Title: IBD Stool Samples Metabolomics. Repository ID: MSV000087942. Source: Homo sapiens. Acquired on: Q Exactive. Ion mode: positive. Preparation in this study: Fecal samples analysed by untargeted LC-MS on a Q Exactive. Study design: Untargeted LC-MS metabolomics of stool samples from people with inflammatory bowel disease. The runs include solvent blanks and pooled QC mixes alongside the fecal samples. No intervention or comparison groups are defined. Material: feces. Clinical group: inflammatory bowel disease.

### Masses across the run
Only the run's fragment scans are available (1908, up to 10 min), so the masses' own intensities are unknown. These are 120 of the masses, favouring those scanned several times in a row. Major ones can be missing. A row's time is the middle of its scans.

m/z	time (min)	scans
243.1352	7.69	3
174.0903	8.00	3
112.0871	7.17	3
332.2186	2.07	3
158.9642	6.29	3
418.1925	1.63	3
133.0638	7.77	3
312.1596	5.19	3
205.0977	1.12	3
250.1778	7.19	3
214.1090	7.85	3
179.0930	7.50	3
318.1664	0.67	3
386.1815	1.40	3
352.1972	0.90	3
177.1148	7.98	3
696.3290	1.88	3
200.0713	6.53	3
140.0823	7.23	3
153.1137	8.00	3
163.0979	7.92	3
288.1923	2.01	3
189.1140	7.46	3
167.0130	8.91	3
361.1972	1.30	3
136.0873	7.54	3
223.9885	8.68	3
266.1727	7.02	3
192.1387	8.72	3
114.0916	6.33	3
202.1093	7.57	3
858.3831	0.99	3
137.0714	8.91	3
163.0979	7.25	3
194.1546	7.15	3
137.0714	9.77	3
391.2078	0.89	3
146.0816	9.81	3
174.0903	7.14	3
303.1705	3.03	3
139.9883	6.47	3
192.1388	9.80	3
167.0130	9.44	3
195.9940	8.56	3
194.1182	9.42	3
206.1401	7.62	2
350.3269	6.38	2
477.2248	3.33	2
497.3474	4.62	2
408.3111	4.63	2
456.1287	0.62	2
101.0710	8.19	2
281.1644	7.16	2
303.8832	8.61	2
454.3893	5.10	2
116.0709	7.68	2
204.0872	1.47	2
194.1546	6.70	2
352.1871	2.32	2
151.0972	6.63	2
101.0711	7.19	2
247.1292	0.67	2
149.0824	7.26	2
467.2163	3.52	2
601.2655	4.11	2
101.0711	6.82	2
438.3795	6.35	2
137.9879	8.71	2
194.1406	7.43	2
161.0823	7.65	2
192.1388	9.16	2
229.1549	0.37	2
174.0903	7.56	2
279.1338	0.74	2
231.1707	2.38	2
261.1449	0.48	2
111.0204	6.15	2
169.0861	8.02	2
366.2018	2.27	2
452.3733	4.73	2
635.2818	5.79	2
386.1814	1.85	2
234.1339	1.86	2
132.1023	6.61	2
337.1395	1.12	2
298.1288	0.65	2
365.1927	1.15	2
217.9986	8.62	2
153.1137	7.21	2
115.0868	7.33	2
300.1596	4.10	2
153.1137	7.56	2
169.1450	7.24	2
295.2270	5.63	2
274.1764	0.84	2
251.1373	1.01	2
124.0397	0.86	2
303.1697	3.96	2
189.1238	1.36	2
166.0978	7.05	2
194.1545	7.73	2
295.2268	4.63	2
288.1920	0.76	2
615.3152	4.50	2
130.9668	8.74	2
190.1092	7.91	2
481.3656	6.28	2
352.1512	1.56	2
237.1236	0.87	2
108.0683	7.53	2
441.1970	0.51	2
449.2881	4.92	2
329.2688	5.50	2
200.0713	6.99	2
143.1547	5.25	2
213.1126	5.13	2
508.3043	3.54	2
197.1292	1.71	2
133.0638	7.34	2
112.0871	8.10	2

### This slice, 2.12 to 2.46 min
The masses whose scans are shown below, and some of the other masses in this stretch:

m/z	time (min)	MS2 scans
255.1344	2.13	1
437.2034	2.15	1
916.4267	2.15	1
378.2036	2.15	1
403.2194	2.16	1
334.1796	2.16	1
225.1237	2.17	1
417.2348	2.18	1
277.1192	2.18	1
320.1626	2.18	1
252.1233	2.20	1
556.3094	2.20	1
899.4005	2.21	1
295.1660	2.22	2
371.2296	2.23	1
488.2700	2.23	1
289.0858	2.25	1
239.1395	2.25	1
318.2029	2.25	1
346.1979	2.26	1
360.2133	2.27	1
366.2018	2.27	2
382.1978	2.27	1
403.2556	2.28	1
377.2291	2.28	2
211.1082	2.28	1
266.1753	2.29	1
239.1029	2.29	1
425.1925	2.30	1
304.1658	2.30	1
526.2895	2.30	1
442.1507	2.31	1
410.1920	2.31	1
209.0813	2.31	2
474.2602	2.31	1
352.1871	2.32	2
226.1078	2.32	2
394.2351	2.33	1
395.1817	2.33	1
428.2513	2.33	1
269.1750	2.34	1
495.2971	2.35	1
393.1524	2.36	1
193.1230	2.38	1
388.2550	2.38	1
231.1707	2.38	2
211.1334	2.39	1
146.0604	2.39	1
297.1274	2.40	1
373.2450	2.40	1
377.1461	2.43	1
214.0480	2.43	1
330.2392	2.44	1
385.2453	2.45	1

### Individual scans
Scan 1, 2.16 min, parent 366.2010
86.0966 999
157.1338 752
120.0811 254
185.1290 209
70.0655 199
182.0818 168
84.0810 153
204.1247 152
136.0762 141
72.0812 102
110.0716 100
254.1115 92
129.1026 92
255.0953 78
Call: Ion C18H28N3O5+, likely [M+H]+ of C18H27N3O5; structure open. Confidence 0.96. Class: Polypeptides.
Annotated peaks:
m/z 70.0655 C4H8N+
m/z 72.0812 C4H10N+
m/z 84.0810 C5H10N+
m/z 86.0966 C5H12N+
m/z 110.0716 C5H8N3+
m/z 120.0811 C8H10N+
m/z 129.1026 C6H13N2O+
m/z 136.0762 C8H10NO+
m/z 157.1338 C8H17N2O+
m/z 182.0818 C9H12NO3+
m/z 185.1290 C9H17N2O2+
Chance of each structure for C18H27N3O5 [M+H]+:
Ile-Ala-Tyr, CCC(C)C(N)C(=O)NC(C)C(=O)NC(Cc1ccc(O)cc1)C(=O)O 0.17
Ala-Ile-Tyr, CCC(C)C(NC(=O)C(C)N)C(=O)NC(Cc1ccc(O)cc1)C(=O)O 0.10
Leu-Ala-Tyr, CC(C)CC(N)C(=O)NC(C)C(=O)NC(Cc1ccc(O)cc1)C(=O)O 0.06
something else 0.67

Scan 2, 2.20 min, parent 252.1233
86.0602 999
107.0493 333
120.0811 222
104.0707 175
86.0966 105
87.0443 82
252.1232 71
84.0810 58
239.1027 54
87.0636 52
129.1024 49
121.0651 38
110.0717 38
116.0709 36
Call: Ion C13H18NO4+, likely [M+H]+ of C13H17NO4; structure open. Confidence 0.92. Class: Carboxylic acids and derivatives.
Annotated peaks:
m/z 84.0810 C5H10N+
m/z 86.0602 C4H8NO+
m/z 86.0966 C5H12N+
m/z 87.0443 C4H7O2+
m/z 104.0707 C4H10NO2+
m/z 107.0493 C7H7O+
m/z 120.0811 C8H10N+
m/z 252.1232 C13H18NO4+ precursor
Chance of each structure for C13H17NO4 [M+H]+:
O=C(O)CCCNC(=O)CCc1ccc(O)cc1 (in silico) 0.21
something else 0.79

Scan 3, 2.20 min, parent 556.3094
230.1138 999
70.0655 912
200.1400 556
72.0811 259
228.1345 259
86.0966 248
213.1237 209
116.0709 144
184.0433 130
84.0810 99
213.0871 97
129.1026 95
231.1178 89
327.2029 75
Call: Ion C24H42N7O8+, likely [M+H]+ of C24H41N7O8; structure open. Confidence 0.95.
Annotated peaks:
m/z 70.0655 C4H8N+
m/z 72.0811 C4H10N+
m/z 84.0810 C5H10N+
m/z 86.0966 C5H12N+
m/z 116.0709 C5H10NO2+
m/z 129.1026 C6H13N2O+
m/z 200.1400 C9H18N3O2+
m/z 213.0871 C9H13N2O4+
m/z 213.1237 C10H17N2O3+
m/z 228.1345 C10H18N3O3+
m/z 230.1138 C9H16N3O4+
Chance of each structure for C24H41N7O8 [M+H]+:
CCC(C)C(NC(=O)C(N)CC(N)=O)C(=O)NC(C(=O)N1CCCC1C(=O)NC(CC(N)=O)C(=O)O)C(C)C (in silico) 0.12
CC(C)CC(NC(=O)C(N)CC(N)=O)C(=O)NC(C(=O)N1CCCC1C(=O)NC(CC(N)=O)C(=O)O)C(C)C (in silico) 0.03
something else 0.85

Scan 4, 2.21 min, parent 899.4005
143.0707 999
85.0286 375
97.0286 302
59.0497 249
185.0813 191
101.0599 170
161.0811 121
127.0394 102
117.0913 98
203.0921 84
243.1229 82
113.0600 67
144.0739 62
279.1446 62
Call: Fragments with one fitting formula: 161.0811 C7H13O4+, 143.0707 C7H11O3+, 127.0394 C6H7O3+, 117.0913 C6H13O2+, 113.0600 C6H9O2+, 101.0599 C5H9O2+, 97.0286 C5H5O2+, 85.0286 C4H5O2+, 59.0497 C3H7O+.

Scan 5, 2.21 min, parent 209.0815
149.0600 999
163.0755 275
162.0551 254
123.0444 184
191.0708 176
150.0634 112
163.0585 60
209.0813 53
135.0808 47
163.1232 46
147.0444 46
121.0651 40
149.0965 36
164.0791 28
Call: Composition C11H13O4+; not identified further. Confidence 1.00.
Annotated peaks:
m/z 121.0651 C8H9O+ (loss of C3H4O3)
m/z 123.0444 C7H7O2+ (loss of C4H6O2)
m/z 135.0808 C9H11O+ (loss of C2H2O3)
m/z 147.0444 C9H7O2+ (loss of C2H6O2)
m/z 149.0600 C9H9O2+ (loss of C2H4O2)
m/z 163.0755 C10H11O2+ (loss of CH2O2)
m/z 191.0708 C11H11O3+ (loss of H2O)
m/z 209.0813 C11H13O4+ precursor

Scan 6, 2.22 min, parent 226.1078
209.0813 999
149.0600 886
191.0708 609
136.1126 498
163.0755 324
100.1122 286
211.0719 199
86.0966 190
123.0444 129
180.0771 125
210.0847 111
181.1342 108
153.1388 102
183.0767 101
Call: Composition C11H16NO4+; not identified further. Confidence 1.00.
Annotated peaks:
m/z 86.0966 C5H12N+
m/z 123.0444 C7H7O2+
m/z 136.1126 C9H14N+ (loss of C2H2O4)
m/z 149.0600 C9H9O2+ (loss of C2H7NO2)
m/z 163.0755 C10H11O2+ (loss of CH5NO2)
m/z 191.0708 C11H11O3+ (loss of H2O + NH3)
m/z 209.0813 C11H13O4+ (loss of NH3)

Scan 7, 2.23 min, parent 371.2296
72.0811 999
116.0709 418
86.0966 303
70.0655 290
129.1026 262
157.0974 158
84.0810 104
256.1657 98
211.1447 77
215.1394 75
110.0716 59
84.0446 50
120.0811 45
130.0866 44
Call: Ion C17H31N4O5+, likely [M+H]+ of C17H30N4O5; structure open. Confidence 0.98. Class: Polypeptides.
Annotated peaks:
m/z 70.0655 C4H8N+
m/z 72.0811 C4H10N+
m/z 84.0446 C4H6NO+
m/z 84.0810 C5H10N+
m/z 86.0966 C5H12N+
m/z 110.0716 C5H8N3+
m/z 116.0709 C5H10NO2+
m/z 120.0811 C8H10N+
m/z 129.1026 C6H13N2O+
m/z 130.0866 C6H12NO2+
m/z 157.0974 C7H13N2O2+
m/z 211.1447 C11H19N2O2+
m/z 215.1394 C10H19N2O3+
m/z 256.1657 C12H22N3O3+
Chance of each structure for C17H30N4O5 [M+H]+:
CC(C)C(N)C(=O)NCC(=O)NC(C(=O)N1CCCC1C(=O)O)C(C)C (in silico) 0.16
CC(C)C(NC(=O)CN)C(=O)NC(C(=O)N1CCCC1C(=O)O)C(C)C (in silico) 0.04
something else 0.80

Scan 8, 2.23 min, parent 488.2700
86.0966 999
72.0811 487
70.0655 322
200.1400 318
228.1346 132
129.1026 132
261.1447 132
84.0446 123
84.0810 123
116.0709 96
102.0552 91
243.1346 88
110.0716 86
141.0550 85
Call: Best ion formula, uncertain: C21H38N5O8+. Confidence 0.78.
Annotated peaks:
m/z 70.0655 C4H8N+
m/z 72.0811 C4H10N+
m/z 84.0446 C4H6NO+
m/z 84.0810 C5H10N+
m/z 86.0966 C5H12N+
m/z 102.0552 C4H8NO2+
m/z 110.0716 C5H8N3+
m/z 116.0709 C5H10NO2+
m/z 129.1026 C6H13N2O+
m/z 141.0550 C7H9O3+
m/z 200.1400 C9H18N3O2+
m/z 228.1346 C10H18N3O3+
m/z 243.1346 C11H19N2O4+
m/z 261.1447 C11H21N2O5+

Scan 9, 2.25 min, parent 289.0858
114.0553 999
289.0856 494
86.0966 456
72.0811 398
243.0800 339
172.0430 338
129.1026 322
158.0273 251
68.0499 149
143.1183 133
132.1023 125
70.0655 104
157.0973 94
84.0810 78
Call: Composition C11H17N2O5S+; not identified further. Confidence 0.99. Class: Carboxylic acids and derivatives.
Annotated peaks:
m/z 68.0499 C4H6N+
m/z 70.0655 C4H8N+
m/z 72.0811 C4H10N+
m/z 84.0810 C5H10N+
m/z 86.0966 C5H12N+
m/z 114.0553 C5H8NO2+
m/z 129.1026 C6H13N2O+
m/z 132.1023 C6H14NO2+
m/z 143.1183 C7H15N2O+
m/z 157.0973 C7H13N2O2+
m/z 158.0273 C6H8NO2S+
m/z 172.0430 C7H10NO2S+
m/z 243.0800 C10H15N2O3S+ (loss of CH2O2)
m/z 289.0856 C11H17N2O5S+ precursor

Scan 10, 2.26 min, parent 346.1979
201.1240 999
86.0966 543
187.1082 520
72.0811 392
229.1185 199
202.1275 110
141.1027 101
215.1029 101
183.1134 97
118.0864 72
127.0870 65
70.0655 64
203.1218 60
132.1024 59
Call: Tentatively Asp-Leu-Val, CC(C)CC(NC(=O)C(N)CC(=O)O)C(=O)NC(C(=O)O)C(C)C or a related isomer (C15H27N3O6, [M+H]+). Confidence 0.52.
Annotated peaks:
m/z 70.0655 C4H8N+
m/z 72.0811 C4H10N+
m/z 86.0966 C5H12N+
m/z 118.0864 C5H12NO2+
m/z 127.0870 C6H11N2O+
m/z 132.1024 C6H14NO2+
m/z 141.1027 C7H13N2O+
m/z 183.1134 C9H15N2O2+
m/z 187.1082 C8H15N2O3+
m/z 201.1240 C9H17N2O3+
m/z 215.1029 C9H15N2O4+
m/z 229.1185 C10H17N2O4+
Chance of each structure for C15H27N3O6 [M+H]+:
Asp-Leu-Val, CC(C)CC(NC(=O)C(N)CC(=O)O)C(=O)NC(C(=O)O)C(C)C 0.08
Asp-Ile-Val, CCC(C)C(NC(=O)C(N)CC(=O)O)C(=O)NC(C(=O)O)C(C)C 0.07
something else 0.85

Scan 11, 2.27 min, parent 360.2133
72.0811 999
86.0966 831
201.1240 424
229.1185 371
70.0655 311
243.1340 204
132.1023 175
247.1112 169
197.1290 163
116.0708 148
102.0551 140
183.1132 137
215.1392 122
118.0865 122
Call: Ion C16H30N3O6+, likely [M+H]+ of C16H29N3O6; structure open. Confidence 0.99.
Annotated peaks:
m/z 70.0655 C4H8N+
m/z 72.0811 C4H10N+
m/z 86.0966 C5H12N+
m/z 102.0551 C4H8NO2+
m/z 116.0708 C5H10NO2+
m/z 118.0865 C5H12NO2+
m/z 132.1023 C6H14NO2+
m/z 183.1132 C9H15N2O2+
m/z 197.1290 C10H17N2O2+
m/z 201.1240 C9H17N2O3+
m/z 215.1392 C10H19N2O3+
m/z 229.1185 C10H17N2O4+
m/z 243.1340 C11H19N2O4+
Chance of each structure for C16H29N3O6 [M+H]+:
Val-Glu-Ile, CCC(C)C(NC(=O)C(CCC(=O)O)NC(=O)C(N)C(C)C)C(=O)O 0.07
Glu-Val-Ile, CCC(C)C(NC(=O)C(NC(=O)C(N)CCC(=O)O)C(C)C)C(=O)O 0.03
something else 0.90

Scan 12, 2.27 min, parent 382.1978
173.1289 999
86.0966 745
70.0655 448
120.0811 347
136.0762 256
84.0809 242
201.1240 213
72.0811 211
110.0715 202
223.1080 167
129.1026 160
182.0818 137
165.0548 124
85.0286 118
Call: Ion C18H28N3O6+, likely [M+H]+ of C18H27N3O6; structure open. Confidence 0.97. Class: Polypeptides.
Annotated peaks:
m/z 70.0655 C4H8N+
m/z 72.0811 C4H10N+
m/z 84.0809 C5H10N+
m/z 85.0286 C4H5O2+
m/z 86.0966 C5H12N+
m/z 110.0715 C5H8N3+
m/z 120.0811 C8H10N+
m/z 129.1026 C6H13N2O+
m/z 136.0762 C8H10NO+
m/z 165.0548 C9H9O3+
m/z 173.1289 C8H17N2O2+
m/z 182.0818 C9H12NO3+
m/z 201.1240 C9H17N2O3+
m/z 223.1080 C11H15N2O3+

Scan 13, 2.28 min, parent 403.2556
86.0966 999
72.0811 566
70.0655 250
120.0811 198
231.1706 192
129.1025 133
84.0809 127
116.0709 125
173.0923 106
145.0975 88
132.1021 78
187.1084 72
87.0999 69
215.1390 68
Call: Ion C18H35N4O6+, likely [M+H]+ of C18H34N4O6; structure open. Confidence 0.84.
Annotated peaks:
m/z 70.0655 C4H8N+
m/z 72.0811 C4H10N+
m/z 84.0809 C5H10N+
m/z 86.0966 C5H12N+
m/z 116.0709 C5H10NO2+
m/z 120.0811 C8H10N+
m/z 129.1025 C6H13N2O+
m/z 132.1021 C6H14NO2+
m/z 145.0975 C6H13N2O2+
m/z 173.0923 C7H13N2O3+
m/z 187.1084 C8H15N2O3+
m/z 215.1390 C10H19N2O3+
m/z 231.1706 C11H23N2O3+

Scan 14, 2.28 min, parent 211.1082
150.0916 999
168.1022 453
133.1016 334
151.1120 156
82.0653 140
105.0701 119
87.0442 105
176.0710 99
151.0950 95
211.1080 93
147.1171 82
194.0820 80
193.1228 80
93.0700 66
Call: Ion C10H15N2O3+, likely [M+H]+ of C10H14N2O3; structure open. Confidence 0.81.
Annotated peaks:
m/z 82.0653 C5H8N+
m/z 87.0442 C4H7O2+
m/z 93.0700 C7H9+
m/z 105.0701 C8H9+
m/z 150.0916 C9H12NO+ (loss of CH3NO2)
m/z 168.1022 C9H14NO2+ (loss of HNCO)
m/z 176.0710 C10H10NO2+ (loss of H2O + NH3)
m/z 194.0820 C10H12NO3+ (loss of NH3)
m/z 211.1080 C10H15N2O3+ precursor

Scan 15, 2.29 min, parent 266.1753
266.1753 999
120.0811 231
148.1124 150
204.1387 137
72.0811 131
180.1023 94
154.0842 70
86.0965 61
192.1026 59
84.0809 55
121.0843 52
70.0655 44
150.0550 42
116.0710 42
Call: Ion C15H24NO3+, likely [M+H]+ of C15H23NO3; structure open. Confidence 0.75.
Annotated peaks:
m/z 70.0655 C4H8N+
m/z 72.0811 C4H10N+
m/z 84.0809 C5H10N+
m/z 86.0965 C5H12N+
m/z 116.0710 C5H10NO2+
m/z 120.0811 C8H10N+
m/z 148.1124 C10H14N+
m/z 150.0550 C8H8NO2+
m/z 180.1023 C10H14NO2+ (loss of C5H10O)
m/z 192.1026 C11H14NO2+ (loss of C4H10O)
m/z 204.1387 C13H18NO+ (loss of C2H6O2)
m/z 266.1753 C15H24NO3+ precursor

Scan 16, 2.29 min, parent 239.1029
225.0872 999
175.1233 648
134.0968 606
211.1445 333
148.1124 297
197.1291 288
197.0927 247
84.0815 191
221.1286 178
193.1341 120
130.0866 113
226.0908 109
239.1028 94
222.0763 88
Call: Best ion formula, uncertain: C11H15N2O4+. Confidence 0.70.
Annotated peaks:
m/z 84.0815 C5H10N+
m/z 130.0866 C6H12NO2+
m/z 134.0968 C9H12N+
m/z 148.1124 C10H14N+ (loss of CHNO4)
m/z 197.0927 C9H13N2O3+ (loss of C2H2O)
m/z 222.0763 C11H12NO4+ (loss of NH3)
m/z 225.0872 C10H13N2O4+ (loss of CH2)
m/z 239.1028 C11H15N2O4+ precursor

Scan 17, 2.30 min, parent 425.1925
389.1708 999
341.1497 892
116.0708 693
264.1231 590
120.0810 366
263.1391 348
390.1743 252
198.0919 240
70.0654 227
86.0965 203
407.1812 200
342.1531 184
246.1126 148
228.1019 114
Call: Ion C20H29N2O8+, likely [M+H]+ of C20H28N2O8; structure open. Confidence 0.95. Class: Carboxylic acids and derivatives.
Annotated peaks:
m/z 70.0654 C4H8N+
m/z 86.0965 C5H12N+
m/z 116.0708 C5H10NO2+
m/z 120.0810 C8H10N+
m/z 198.0919 C13H12NO+
m/z 228.1019 C14H14NO2+
m/z 246.1126 C14H16NO3+
m/z 263.1391 C14H19N2O3+
m/z 264.1231 C14H18NO4+
m/z 341.1497 C19H21N2O4+
m/z 389.1708 C20H25N2O6+ (loss of 2 H2O)
m/z 407.1812 C20H27N2O7+ (loss of H2O)
Chance of each structure for C20H28N2O8 [M+H]+:
O=C(CNC(Cc1ccccc1)C(=O)N1CCCC1C(=O)O)C(O)C(O)C(O)CO (in silico) 0.13
O=C(O)C1CCCN1C(=O)C(Cc1ccccc1)NCC1(O)OC(CO)C(O)C1O (in silico) 0.04
something else 0.83

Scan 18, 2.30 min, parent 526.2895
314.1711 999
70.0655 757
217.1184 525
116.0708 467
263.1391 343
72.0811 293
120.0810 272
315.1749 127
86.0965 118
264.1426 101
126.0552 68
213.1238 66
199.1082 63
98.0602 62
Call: Best ion formula, uncertain: C24H40N5O8+. Confidence 0.66.
Annotated peaks:
m/z 70.0655 C4H8N+
m/z 72.0811 C4H10N+
m/z 86.0965 C5H12N+
m/z 98.0602 C5H8NO+
m/z 116.0708 C5H10NO2+
m/z 120.0810 C8H10N+
m/z 126.0552 C6H8NO2+
m/z 199.1082 C9H15N2O3+
m/z 213.1238 C10H17N2O3+
m/z 217.1184 C9H17N2O4+
m/z 263.1391 C14H19N2O3+
m/z 314.1711 C14H24N3O5+

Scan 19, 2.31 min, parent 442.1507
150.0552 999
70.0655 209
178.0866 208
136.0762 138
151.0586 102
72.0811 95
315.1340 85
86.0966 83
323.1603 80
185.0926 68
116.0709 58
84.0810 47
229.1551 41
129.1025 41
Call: Fragments with one fitting formula: 136.0762 C8H10NO+, 116.0709 C5H10NO2+, 86.0966 C5H12N+, 72.0811 C4H10N+, 70.0655 C4H8N+. Often a marker: 70.0655 (proline immonium); isomers are possible.

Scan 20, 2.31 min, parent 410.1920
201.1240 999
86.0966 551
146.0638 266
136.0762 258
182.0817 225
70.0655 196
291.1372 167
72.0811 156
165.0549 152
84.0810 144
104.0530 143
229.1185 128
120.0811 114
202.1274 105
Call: Tentatively Asp-Ile-Tyr, CCC(C)C(NC(=O)C(N)CC(=O)O)C(=O)NC(Cc1ccc(O)cc1)C(=O)O or a related isomer (C19H27N3O7, [M+H]+). Confidence 0.52. Class: Polypeptides.
Annotated peaks:
m/z 70.0655 C4H8N+
m/z 72.0811 C4H10N+
m/z 84.0810 C5H10N+
m/z 86.0966 C5H12N+
m/z 120.0811 C8H10N+
m/z 136.0762 C8H10NO+
m/z 165.0549 C9H9O3+
m/z 182.0817 C9H12NO3+
m/z 201.1240 C9H17N2O3+
m/z 229.1185 C10H17N2O4+
m/z 291.1372 C18H17N3O+•
Chance of each structure for C19H27N3O7 [M+H]+:
Asp-Ile-Tyr, CCC(C)C(NC(=O)C(N)CC(=O)O)C(=O)NC(Cc1ccc(O)cc1)C(=O)O 0.32
Asp-Leu-Tyr, CC(C)CC(NC(=O)C(N)CC(=O)O)C(=O)NC(Cc1ccc(O)cc1)C(=O)O 0.08
something else 0.60

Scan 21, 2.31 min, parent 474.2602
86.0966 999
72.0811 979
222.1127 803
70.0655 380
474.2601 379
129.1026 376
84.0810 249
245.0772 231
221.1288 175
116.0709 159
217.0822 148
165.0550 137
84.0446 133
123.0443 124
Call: [M+H]+ of C25H35N3O6; probably Di-dihydrocaffeoyl spermidine, O=C(CCc1ccc(O)c(O)c1)NCCCCNCCCNC(=O)CCc1ccc(O)c(O)c1 or a near isomer. Confidence 0.81.
Annotated peaks:
m/z 70.0655 C4H8N+
m/z 72.0811 C4H10N+
m/z 84.0446 C4H6NO+
m/z 84.0810 C5H10N+
m/z 86.0966 C5H12N+
m/z 116.0709 C5H10NO2+
m/z 123.0443 C7H7O2+
m/z 129.1026 C6H13N2O+
m/z 165.0550 C9H9O3+
m/z 217.0822 C8H13N2O5+
m/z 221.1288 C12H17N2O2+
m/z 222.1127 C12H16NO3+
m/z 245.0772 C9H13N2O6+
m/z 474.2601 C25H36N3O6+ precursor
Chance of each structure for C25H35N3O6 [M+H]+:
Di-dihydrocaffeoyl spermidine, O=C(CCc1ccc(O)c(O)c1)NCCCCNCCCNC(=O)CCc1ccc(O)c(O)c1 0.50
NCCCNCCCCN(C(=O)CCc1ccc(O)c(O)c1)C(=O)CCc1ccc(O)c(O)c1 0.05
NCCCCN(CCCNC(=O)CCc1ccc(O)c(O)c1)C(=O)CCc1ccc(O)c(O)c1 0.04
NCCCN(CCCCNC(=O)CCc1ccc(O)c(O)c1)C(=O)CCc1ccc(O)c(O)c1 0.03
something else 0.38

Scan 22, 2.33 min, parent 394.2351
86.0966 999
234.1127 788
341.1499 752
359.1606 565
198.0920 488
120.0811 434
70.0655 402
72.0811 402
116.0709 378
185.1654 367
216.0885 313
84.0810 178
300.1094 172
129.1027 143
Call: Tentatively Leu-Val-Tyr, CC(C)CC(N)C(=O)NC(C(=O)NC(Cc1ccc(O)cc1)C(=O)O)C(C)C or a related isomer (C20H31N3O5, [M+H]+). Confidence 0.51. Class: Polypeptides. A better scan would help confirm this.
Annotated peaks:
m/z 70.0655 C4H8N+
m/z 72.0811 C4H10N+
m/z 84.0810 C5H10N+
m/z 86.0966 C5H12N+
m/z 116.0709 C5H10NO2+
m/z 120.0811 C8H10N+
m/z 129.1027 C6H13N2O+
m/z 185.1654 C10H21N2O+
m/z 198.0920 C13H12NO+
m/z 234.1127 C13H16NO3+

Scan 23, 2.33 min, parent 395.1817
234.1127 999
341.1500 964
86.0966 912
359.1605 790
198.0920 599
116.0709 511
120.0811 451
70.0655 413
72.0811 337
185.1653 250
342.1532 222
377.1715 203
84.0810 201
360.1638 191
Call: Composition C19H27N2O7+; not identified further. Confidence 0.92. Class: Carboxylic acids and derivatives.
Annotated peaks:
m/z 70.0655 C4H8N+
m/z 72.0811 C4H10N+
m/z 84.0810 C5H10N+
m/z 86.0966 C5H12N+
m/z 116.0709 C5H10NO2+
m/z 120.0811 C8H10N+
m/z 185.1653 C10H21N2O+
m/z 198.0920 C13H12NO+
m/z 234.1127 C13H16NO3+
m/z 341.1500 C19H21N2O4+ (loss of 3 H2O)
m/z 359.1605 C19H23N2O5+ (loss of 2 H2O)
m/z 377.1715 C19H25N2O6+ (loss of H2O)

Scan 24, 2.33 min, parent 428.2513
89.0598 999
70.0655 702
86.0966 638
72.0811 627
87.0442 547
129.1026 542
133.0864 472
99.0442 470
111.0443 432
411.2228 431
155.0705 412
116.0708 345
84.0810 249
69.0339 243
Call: Composition C18H38NO10+; not identified further. Confidence 0.94.
Annotated peaks:
m/z 69.0339 C4H5O+
m/z 87.0442 C4H7O2+
m/z 89.0598 C4H9O2+
m/z 99.0442 C5H7O2+
m/z 111.0443 C6H7O2+
m/z 133.0864 C6H13O3+
m/z 155.0705 C8H11O3+
m/z 411.2228 C18H35O10+ (loss of NH3)

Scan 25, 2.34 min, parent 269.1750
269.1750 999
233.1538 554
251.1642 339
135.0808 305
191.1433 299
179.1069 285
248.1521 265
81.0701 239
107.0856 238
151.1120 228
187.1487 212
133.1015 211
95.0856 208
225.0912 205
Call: Precursor loses H2O to 251.1642, 2 H2O to 233.1538. Fragments with one fitting formula: 151.1120 C10H15O+, 135.0808 C9H11O+, 133.1015 C10H13+, 107.0856 C8H11+, 95.0856 C7H11+, 81.0701 C6H9+.

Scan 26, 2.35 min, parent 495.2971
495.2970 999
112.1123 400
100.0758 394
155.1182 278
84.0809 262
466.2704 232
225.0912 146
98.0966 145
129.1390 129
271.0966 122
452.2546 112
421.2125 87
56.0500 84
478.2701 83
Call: Ion C28H39N4O4+, likely [M+H]+ of C28H38N4O4; structure open. Confidence 0.95. Class: Macrolactams.
Annotated peaks:
m/z 56.0500 C3H6N+
m/z 84.0809 C5H10N+
m/z 98.0966 C6H12N+
m/z 100.0758 C5H10NO+
m/z 112.1123 C7H14N+
m/z 129.1390 C7H17N2+
m/z 155.1182 C8H15N2O+
m/z 225.0912 C15H13O2+
m/z 271.0966 C16H15O4+
m/z 421.2125 C25H29N2O4+ (loss of C3H10N2)
m/z 452.2546 C26H34N3O4+ (loss of C2H5N)
m/z 466.2704 C27H36N3O4+ (loss of CH3N)
m/z 478.2701 C28H36N3O4+ (loss of NH3)
m/z 495.2970 C28H39N4O4+ precursor
Chance of each structure for C28H38N4O4 [M+H]+:
O=C1CC2NCCCNCCCCN(CCCN1)C(=O)CCc1ccc(O)c(c1)Oc1ccc2cc1 (in silico) 0.17
O=C1CC2NCCCNCCCCN(CCCN1)C(=O)C(Cc1ccc(O)cc1)c1cc2ccc1O (in silico) 0.03
something else 0.80

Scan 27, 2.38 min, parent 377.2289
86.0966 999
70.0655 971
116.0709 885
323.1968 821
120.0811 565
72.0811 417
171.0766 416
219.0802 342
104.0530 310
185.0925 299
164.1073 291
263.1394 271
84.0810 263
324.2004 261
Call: Ion C17H33N2O7+, likely [M+H]+ of C17H32N2O7; structure open. A better scan would help confirm this. Confidence 0.83.
Annotated peaks:
m/z 70.0655 C4H8N+
m/z 72.0811 C4H10N+
m/z 84.0810 C5H10N+
m/z 86.0966 C5H12N+
m/z 116.0709 C5H10NO2+
m/z 120.0811 C8H10N+
m/z 164.1073 C10H14NO+
m/z 171.0766 C7H11N2O3+
m/z 185.0925 C8H13N2O3+
m/z 263.1394 C14H19N2O3+
m/z 323.1968 C17H27N2O4+ (loss of 3 H2O)

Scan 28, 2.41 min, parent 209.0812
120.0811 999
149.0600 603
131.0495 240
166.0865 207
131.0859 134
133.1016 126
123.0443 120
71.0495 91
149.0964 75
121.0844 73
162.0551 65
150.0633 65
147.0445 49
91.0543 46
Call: Precursor loses C2H4O2 to 149.0600. Fragments with one fitting formula: 149.0964 C10H13O+, 133.1016 C10H13+, 131.0859 C10H11+, 123.0443 C7H7O2+, 71.0495 C4H7O+.

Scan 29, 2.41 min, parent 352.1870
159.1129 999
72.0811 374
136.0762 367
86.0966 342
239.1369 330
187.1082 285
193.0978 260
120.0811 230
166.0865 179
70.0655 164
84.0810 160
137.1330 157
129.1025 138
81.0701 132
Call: Tentatively Val-Ser-Phe, CC(C)C(N)C(=O)NC(CO)C(=O)NC(Cc1ccccc1)C(=O)O or a related isomer (C17H25N3O5, [M+H]+). Confidence 0.68. Class: Polypeptides.
Annotated peaks:
m/z 70.0655 C4H8N+
m/z 72.0811 C4H10N+
m/z 81.0701 C6H9+
m/z 84.0810 C5H10N+
m/z 86.0966 C5H12N+
m/z 120.0811 C8H10N+
m/z 129.1025 C6H13N2O+
m/z 136.0762 C8H10NO+
m/z 137.1330 C10H17+
m/z 159.1129 C7H15N2O2+
m/z 166.0865 C9H12NO2+
m/z 187.1082 C8H15N2O3+
m/z 193.0978 C10H13N2O2+

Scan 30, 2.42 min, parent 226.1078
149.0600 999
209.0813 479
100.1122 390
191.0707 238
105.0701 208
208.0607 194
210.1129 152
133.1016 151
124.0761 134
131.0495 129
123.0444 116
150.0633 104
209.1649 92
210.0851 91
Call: Composition C11H16NO4+; not identified further. A better scan would help confirm this. Confidence 0.98.
Annotated peaks:
m/z 105.0701 C8H9+
m/z 123.0444 C7H7O2+
m/z 131.0495 C9H7O+
m/z 133.1016 C10H13+ (loss of CH3NO4)
m/z 149.0600 C9H9O2+ (loss of C2H7NO2)
m/z 191.0707 C11H11O3+ (loss of H2O + NH3)
m/z 209.0813 C11H13O4+ (loss of NH3)

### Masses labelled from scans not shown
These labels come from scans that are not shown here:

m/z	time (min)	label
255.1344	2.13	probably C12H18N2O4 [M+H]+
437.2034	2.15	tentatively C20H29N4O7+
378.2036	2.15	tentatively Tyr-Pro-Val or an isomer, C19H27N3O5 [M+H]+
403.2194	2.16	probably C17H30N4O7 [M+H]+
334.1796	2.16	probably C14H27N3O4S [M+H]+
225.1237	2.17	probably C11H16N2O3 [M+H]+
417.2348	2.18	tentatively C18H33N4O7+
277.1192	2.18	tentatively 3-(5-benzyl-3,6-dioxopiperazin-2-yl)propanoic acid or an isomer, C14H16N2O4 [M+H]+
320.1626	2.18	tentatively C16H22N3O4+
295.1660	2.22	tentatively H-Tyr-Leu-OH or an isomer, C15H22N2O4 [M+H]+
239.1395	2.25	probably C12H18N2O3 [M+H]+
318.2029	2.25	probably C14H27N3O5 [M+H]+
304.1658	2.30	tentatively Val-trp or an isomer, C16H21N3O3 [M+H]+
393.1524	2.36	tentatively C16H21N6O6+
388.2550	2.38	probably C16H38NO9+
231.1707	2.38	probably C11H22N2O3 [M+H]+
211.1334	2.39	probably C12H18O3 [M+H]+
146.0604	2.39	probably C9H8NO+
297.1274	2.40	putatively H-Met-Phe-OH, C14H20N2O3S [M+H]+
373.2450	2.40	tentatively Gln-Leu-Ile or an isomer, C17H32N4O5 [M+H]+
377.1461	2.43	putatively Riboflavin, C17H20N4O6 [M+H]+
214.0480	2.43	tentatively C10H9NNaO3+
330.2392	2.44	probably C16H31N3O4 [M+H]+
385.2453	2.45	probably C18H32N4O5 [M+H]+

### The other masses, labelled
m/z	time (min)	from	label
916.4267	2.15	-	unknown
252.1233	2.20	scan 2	probably C13H17NO4 [M+H]+
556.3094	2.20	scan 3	probably C24H41N7O8 [M+H]+
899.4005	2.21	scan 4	unknown
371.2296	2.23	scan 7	probably C17H30N4O5 [M+H]+
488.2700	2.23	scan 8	tentatively C21H38N5O8+
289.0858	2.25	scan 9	C11H17N2O5S+
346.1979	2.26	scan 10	tentatively Asp-Leu-Val or an isomer, C15H27N3O6 [M+H]+
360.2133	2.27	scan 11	probably C16H29N3O6 [M+H]+
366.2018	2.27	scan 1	probably C18H27N3O5 [M+H]+
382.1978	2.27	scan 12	probably C18H27N3O6 [M+H]+
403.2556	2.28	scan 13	probably C18H34N4O6 [M+H]+
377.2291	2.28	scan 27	probably C17H32N2O7 [M+H]+
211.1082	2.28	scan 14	probably C10H14N2O3 [M+H]+
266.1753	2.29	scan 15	probably C15H23NO3 [M+H]+
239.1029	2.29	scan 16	tentatively C11H15N2O4+
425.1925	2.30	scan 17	probably C20H28N2O8 [M+H]+
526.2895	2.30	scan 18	tentatively C24H40N5O8+
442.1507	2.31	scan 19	unknown
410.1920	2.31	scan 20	tentatively Asp-Ile-Tyr or an isomer, C19H27N3O7 [M+H]+
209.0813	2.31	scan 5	C11H13O4+
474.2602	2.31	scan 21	likely Di-dihydrocaffeoyl spermidine or an isomer, C25H35N3O6 [M+H]+
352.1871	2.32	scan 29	tentatively Val-Ser-Phe or an isomer, C17H25N3O5 [M+H]+
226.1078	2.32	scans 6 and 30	C11H16NO4+
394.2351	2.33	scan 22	tentatively Leu-Val-Tyr or an isomer, C20H31N3O5 [M+H]+
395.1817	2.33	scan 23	C19H27N2O7+
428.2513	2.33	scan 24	C18H38NO10+, in a PEG-type series, so probably a contaminant
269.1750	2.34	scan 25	unknown
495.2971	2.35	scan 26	probably C28H38N4O4 [M+H]+
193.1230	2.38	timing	probably [M+H-H2O]+ of the molecule that gives 211.1334 (C12H18O3)

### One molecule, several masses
- At 2.39 min, 2 masses probably come from one molecule, C12H18O3: 211.1334 [M+H]+ and 193.1230 [M+H-H2O]+.